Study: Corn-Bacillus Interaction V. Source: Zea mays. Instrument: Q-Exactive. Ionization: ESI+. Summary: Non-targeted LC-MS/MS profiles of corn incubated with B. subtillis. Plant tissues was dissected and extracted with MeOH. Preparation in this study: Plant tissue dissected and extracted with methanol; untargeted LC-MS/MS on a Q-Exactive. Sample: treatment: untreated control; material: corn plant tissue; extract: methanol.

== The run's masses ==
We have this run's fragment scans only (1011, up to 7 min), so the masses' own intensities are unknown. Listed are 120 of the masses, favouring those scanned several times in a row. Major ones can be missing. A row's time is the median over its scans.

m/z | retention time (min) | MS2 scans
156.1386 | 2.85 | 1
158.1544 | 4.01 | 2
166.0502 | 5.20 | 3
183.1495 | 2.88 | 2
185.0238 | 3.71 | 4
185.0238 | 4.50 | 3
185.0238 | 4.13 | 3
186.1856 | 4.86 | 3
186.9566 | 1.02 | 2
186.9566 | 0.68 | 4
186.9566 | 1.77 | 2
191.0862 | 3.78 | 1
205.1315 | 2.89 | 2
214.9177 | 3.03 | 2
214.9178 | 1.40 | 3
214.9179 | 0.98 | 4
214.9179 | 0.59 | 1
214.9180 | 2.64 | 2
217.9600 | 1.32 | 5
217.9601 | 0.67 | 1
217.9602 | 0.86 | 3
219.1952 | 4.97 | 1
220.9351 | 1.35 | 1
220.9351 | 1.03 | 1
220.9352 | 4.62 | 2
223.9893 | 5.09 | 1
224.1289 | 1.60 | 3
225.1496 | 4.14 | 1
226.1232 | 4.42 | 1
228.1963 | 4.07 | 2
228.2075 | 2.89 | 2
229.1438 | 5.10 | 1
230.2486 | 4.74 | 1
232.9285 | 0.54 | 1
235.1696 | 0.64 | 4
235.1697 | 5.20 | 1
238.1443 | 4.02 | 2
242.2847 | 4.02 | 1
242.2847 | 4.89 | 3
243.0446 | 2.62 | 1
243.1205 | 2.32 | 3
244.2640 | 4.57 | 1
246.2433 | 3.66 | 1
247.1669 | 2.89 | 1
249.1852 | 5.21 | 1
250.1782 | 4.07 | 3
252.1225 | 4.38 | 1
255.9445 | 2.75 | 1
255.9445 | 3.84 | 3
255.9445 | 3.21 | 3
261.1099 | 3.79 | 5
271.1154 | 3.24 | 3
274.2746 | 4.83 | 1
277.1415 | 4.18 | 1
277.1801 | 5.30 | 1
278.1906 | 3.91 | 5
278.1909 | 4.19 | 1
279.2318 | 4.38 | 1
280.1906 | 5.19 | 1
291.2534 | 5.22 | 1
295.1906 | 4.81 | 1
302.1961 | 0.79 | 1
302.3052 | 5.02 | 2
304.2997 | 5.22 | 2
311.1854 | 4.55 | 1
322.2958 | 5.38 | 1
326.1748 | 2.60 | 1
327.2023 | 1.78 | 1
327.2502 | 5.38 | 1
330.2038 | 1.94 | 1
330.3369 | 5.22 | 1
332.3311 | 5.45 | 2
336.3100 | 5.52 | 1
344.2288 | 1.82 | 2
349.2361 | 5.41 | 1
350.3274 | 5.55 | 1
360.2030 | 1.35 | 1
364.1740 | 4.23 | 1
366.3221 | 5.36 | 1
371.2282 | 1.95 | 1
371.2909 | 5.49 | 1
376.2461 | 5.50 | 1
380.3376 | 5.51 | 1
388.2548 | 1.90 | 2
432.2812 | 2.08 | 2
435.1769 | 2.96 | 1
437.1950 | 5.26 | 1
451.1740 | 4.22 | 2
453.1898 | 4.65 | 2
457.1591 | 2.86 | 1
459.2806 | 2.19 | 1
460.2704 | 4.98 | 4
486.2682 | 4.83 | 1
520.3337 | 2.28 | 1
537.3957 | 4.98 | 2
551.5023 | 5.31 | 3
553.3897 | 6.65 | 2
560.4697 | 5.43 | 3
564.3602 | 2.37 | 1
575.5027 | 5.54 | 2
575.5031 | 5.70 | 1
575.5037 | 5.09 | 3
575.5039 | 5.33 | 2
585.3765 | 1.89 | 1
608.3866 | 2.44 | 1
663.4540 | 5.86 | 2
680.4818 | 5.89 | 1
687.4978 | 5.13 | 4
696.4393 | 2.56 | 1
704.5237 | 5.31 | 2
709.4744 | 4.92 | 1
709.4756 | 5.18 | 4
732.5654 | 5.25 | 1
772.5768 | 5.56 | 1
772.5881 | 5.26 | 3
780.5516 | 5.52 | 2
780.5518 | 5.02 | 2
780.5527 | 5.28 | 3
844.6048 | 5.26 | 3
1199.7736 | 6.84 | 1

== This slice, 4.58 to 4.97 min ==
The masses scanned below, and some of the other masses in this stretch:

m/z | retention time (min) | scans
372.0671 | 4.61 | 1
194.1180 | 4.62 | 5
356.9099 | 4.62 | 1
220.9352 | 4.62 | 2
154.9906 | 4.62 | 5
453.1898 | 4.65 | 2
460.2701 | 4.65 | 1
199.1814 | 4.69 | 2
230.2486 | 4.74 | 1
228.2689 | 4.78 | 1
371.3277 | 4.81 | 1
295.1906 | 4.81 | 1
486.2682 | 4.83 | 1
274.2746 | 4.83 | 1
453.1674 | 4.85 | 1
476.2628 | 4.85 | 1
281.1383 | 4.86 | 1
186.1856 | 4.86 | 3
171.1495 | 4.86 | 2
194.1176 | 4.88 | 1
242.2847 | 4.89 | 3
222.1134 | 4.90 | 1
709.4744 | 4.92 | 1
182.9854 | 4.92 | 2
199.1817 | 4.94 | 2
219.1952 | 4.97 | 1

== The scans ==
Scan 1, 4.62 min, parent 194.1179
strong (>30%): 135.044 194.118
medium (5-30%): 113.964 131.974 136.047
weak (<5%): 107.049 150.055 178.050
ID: Tentative composition C11H16NO2+. Confidence 0.79.
Peak formulas, by exact mass:
194.118 = precursor
150.055 = C8H8NO2+
135.044 = C8H7O2+
107.049 = C7H7O+

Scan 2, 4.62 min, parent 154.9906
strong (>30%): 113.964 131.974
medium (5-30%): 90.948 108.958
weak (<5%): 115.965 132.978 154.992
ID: Likely inorganic or metal-containing ion. Confidence 0.80.

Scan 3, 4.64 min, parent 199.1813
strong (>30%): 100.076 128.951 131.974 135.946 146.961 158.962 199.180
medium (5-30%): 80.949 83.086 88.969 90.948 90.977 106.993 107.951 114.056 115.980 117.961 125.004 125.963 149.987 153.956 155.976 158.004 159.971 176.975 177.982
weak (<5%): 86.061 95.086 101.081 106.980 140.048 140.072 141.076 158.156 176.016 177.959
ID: Tentative composition C11H23N2O+. This spectrum alone may not be enough to confirm it. Much of the strong signal is not assigned to this ion.

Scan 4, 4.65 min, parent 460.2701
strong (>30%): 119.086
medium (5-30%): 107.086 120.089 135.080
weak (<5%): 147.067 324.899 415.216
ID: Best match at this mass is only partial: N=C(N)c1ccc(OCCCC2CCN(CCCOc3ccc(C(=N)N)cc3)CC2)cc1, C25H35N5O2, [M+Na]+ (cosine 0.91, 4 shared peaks). No confident formula.

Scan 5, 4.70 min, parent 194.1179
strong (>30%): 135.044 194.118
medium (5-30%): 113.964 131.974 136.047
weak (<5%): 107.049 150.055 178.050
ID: Tentative composition C11H16NO2+. Confidence 0.79.
Peak formulas, by exact mass:
194.118 = precursor
135.044 = C8H7O2+
107.049 = C7H7O+

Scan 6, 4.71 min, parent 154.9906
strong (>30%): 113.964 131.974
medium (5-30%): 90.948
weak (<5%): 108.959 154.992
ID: Likely inorganic or metal-containing ion. Confidence 0.80.

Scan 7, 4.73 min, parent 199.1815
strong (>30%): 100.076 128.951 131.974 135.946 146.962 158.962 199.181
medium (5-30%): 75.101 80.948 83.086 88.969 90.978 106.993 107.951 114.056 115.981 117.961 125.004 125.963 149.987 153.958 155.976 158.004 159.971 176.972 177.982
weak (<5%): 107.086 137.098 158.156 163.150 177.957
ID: Tentative composition C11H23N2O+. This spectrum alone may not be enough to confirm it. Much of the strong signal is not assigned to this ion.

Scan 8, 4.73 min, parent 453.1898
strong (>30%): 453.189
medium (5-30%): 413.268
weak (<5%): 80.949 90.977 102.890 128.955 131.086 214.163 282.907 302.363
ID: Composition C24H30NaO7+; not identified further. Another ion of the same compound would help confirm this.

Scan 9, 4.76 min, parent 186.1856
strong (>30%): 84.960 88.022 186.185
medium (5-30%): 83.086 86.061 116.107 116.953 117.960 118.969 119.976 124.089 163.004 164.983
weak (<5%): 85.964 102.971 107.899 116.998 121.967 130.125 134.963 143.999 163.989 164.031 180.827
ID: Composition C11H24NO+; not identified further. This scan alone may not settle the call. Much of the strong signal is not assigned to this ion.

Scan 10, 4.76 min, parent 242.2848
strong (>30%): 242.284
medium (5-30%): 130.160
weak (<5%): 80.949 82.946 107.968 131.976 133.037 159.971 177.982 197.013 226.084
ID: Tentative composition C16H36N+. This scan alone may not settle the call.

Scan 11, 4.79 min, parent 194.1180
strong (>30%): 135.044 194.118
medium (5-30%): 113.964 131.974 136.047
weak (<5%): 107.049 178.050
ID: Tentative composition C11H16NO2+. Confidence 0.79.
Peak formulas, by exact mass:
194.118 = precursor
135.044 = C8H7O2+
107.049 = C7H7O+

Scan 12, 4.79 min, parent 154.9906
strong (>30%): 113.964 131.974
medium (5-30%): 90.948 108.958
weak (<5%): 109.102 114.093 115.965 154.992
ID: Likely inorganic or metal-containing ion. Confidence 0.80.

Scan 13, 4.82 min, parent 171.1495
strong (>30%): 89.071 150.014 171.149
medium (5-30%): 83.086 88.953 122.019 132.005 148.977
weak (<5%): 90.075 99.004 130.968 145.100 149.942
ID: Likely formula C9H18N2O ([M+H]+, ion C9H19N2O+). This scan alone may not settle the call. Confidence 0.78.
Peak formulas, by exact mass:
171.149 = precursor
89.071 = C3H9N2O+
83.086 = C6H11+

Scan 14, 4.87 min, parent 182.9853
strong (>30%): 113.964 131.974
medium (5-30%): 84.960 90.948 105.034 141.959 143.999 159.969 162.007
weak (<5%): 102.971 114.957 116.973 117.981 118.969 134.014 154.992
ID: Likely inorganic or metal-containing ion. Confidence 0.80.

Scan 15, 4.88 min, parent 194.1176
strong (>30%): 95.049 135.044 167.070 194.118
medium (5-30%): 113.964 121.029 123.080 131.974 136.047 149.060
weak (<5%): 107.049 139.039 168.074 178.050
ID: Composition C11H16NO2+; not identified further. Confidence 0.92.
Peak formulas, by exact mass:
194.118 = precursor
149.060 = C9H9O2+
135.044 = C8H7O2+
123.080 = C8H11O+
121.029 = C7H5O2+
95.049 = C6H7O+

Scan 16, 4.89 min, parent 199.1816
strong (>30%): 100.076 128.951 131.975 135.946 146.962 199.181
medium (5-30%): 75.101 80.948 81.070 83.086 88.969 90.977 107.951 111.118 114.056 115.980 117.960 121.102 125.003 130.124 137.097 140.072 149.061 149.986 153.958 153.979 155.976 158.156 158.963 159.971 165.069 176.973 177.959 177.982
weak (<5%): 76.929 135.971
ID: Tentative composition C11H23N2O+. This spectrum alone may not be enough to confirm it. Much of the strong signal is not assigned to this ion.

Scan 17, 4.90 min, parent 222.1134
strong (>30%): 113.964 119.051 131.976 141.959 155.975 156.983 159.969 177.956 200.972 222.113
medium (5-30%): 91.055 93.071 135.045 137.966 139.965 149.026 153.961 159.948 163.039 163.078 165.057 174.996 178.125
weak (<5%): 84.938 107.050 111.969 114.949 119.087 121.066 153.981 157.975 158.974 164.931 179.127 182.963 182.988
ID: Tentative composition C12H16NO3+. This spectrum alone may not be enough to confirm it. Much of the strong signal is not assigned to this ion.

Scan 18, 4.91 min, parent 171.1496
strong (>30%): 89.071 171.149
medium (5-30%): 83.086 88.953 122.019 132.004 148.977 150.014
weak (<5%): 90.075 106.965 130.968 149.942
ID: Likely formula C9H18N2O ([M+H]+, ion C9H19N2O+). This scan alone may not settle the call. Confidence 0.78.
Peak formulas, by exact mass:
171.149 = precursor
89.071 = C3H9N2O+
83.086 = C6H11+

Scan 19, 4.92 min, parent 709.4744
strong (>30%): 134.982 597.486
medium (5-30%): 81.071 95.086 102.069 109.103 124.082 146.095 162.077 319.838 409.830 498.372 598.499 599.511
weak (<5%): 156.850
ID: Likely formula C38H71O8P ([M+Na]+, ion C38H71NaO8P+). Confidence 0.92. Likely class: Glycerophospholipids.
Ranked candidates for C38H71O8P [M+Na]+:
CCCCCC=CCC=CCCCCCCCC(=O)OC(COC(=O)CCCCCCCCCCCCCCC)COP(=O)(O)OC 18%
CCCCCCC=CCC=CCCCCCCCC(=O)OC(COC(=O)CCCCCCCCCCCCCC)COP(=O)(O)OC 4%
CCCCC=CCC=CCCCCCCCC(=O)OC(COC(=O)CCCCCCCCCCCCCCCC)COP(=O)(O)OC 3%
CCCCCC=CCC=CCCCCCCCCCC(=O)OC(COC(=O)CCCCCCCCCCCCC)COP(=O)(O)OC 3%
CCCCCC=CCC=CCCCCCCCC(=O)OCC(COP(=O)(O)OC)OC(=O)CCCCCCCCCCCCCCC (in silico) 3%
none of these 69%
Peak formulas, by exact mass:
134.982 = CH5NaO4P+
95.086 = C7H11+
81.071 = C6H9+

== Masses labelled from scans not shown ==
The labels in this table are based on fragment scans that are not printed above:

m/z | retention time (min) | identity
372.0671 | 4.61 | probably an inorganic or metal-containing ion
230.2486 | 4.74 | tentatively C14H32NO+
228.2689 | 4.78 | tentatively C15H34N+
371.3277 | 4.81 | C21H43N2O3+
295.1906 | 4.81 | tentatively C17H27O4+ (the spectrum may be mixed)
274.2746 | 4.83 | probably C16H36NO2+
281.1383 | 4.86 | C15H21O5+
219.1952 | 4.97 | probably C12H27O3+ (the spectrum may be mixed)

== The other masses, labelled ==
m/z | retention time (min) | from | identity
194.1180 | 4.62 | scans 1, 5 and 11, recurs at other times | tentatively C11H16NO2+ (perhaps background, or a peak's tail)
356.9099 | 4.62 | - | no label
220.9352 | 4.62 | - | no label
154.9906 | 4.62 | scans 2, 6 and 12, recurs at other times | probably an inorganic or metal-containing ion (perhaps background, or a peak's tail)
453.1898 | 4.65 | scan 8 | probably C24H30NaO7+
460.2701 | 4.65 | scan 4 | no label
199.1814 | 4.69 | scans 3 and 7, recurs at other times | tentatively C11H23N2O+ (the spectrum may be mixed) (perhaps background, or a peak's tail)
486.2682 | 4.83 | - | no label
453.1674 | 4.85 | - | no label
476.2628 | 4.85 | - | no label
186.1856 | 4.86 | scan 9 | probably C11H24NO+ (the spectrum may be mixed)
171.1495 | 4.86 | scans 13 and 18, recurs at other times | probably C9H18N2O [M+H]+ (perhaps background, or a peak's tail)
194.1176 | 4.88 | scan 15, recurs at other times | C11H16NO2+ (perhaps background, or a peak's tail)
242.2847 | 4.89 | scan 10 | tentatively C16H36N+
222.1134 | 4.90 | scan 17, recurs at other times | tentatively C12H16NO3+ (the spectrum may be mixed) (perhaps background, or a peak's tail)
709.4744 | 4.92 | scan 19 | probably C38H71O8P [M+Na]+
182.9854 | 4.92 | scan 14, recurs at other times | probably an inorganic or metal-containing ion (perhaps background, or a peak's tail)
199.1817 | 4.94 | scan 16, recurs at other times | tentatively C11H23N2O+ (the spectrum may be mixed) (perhaps background, or a peak's tail)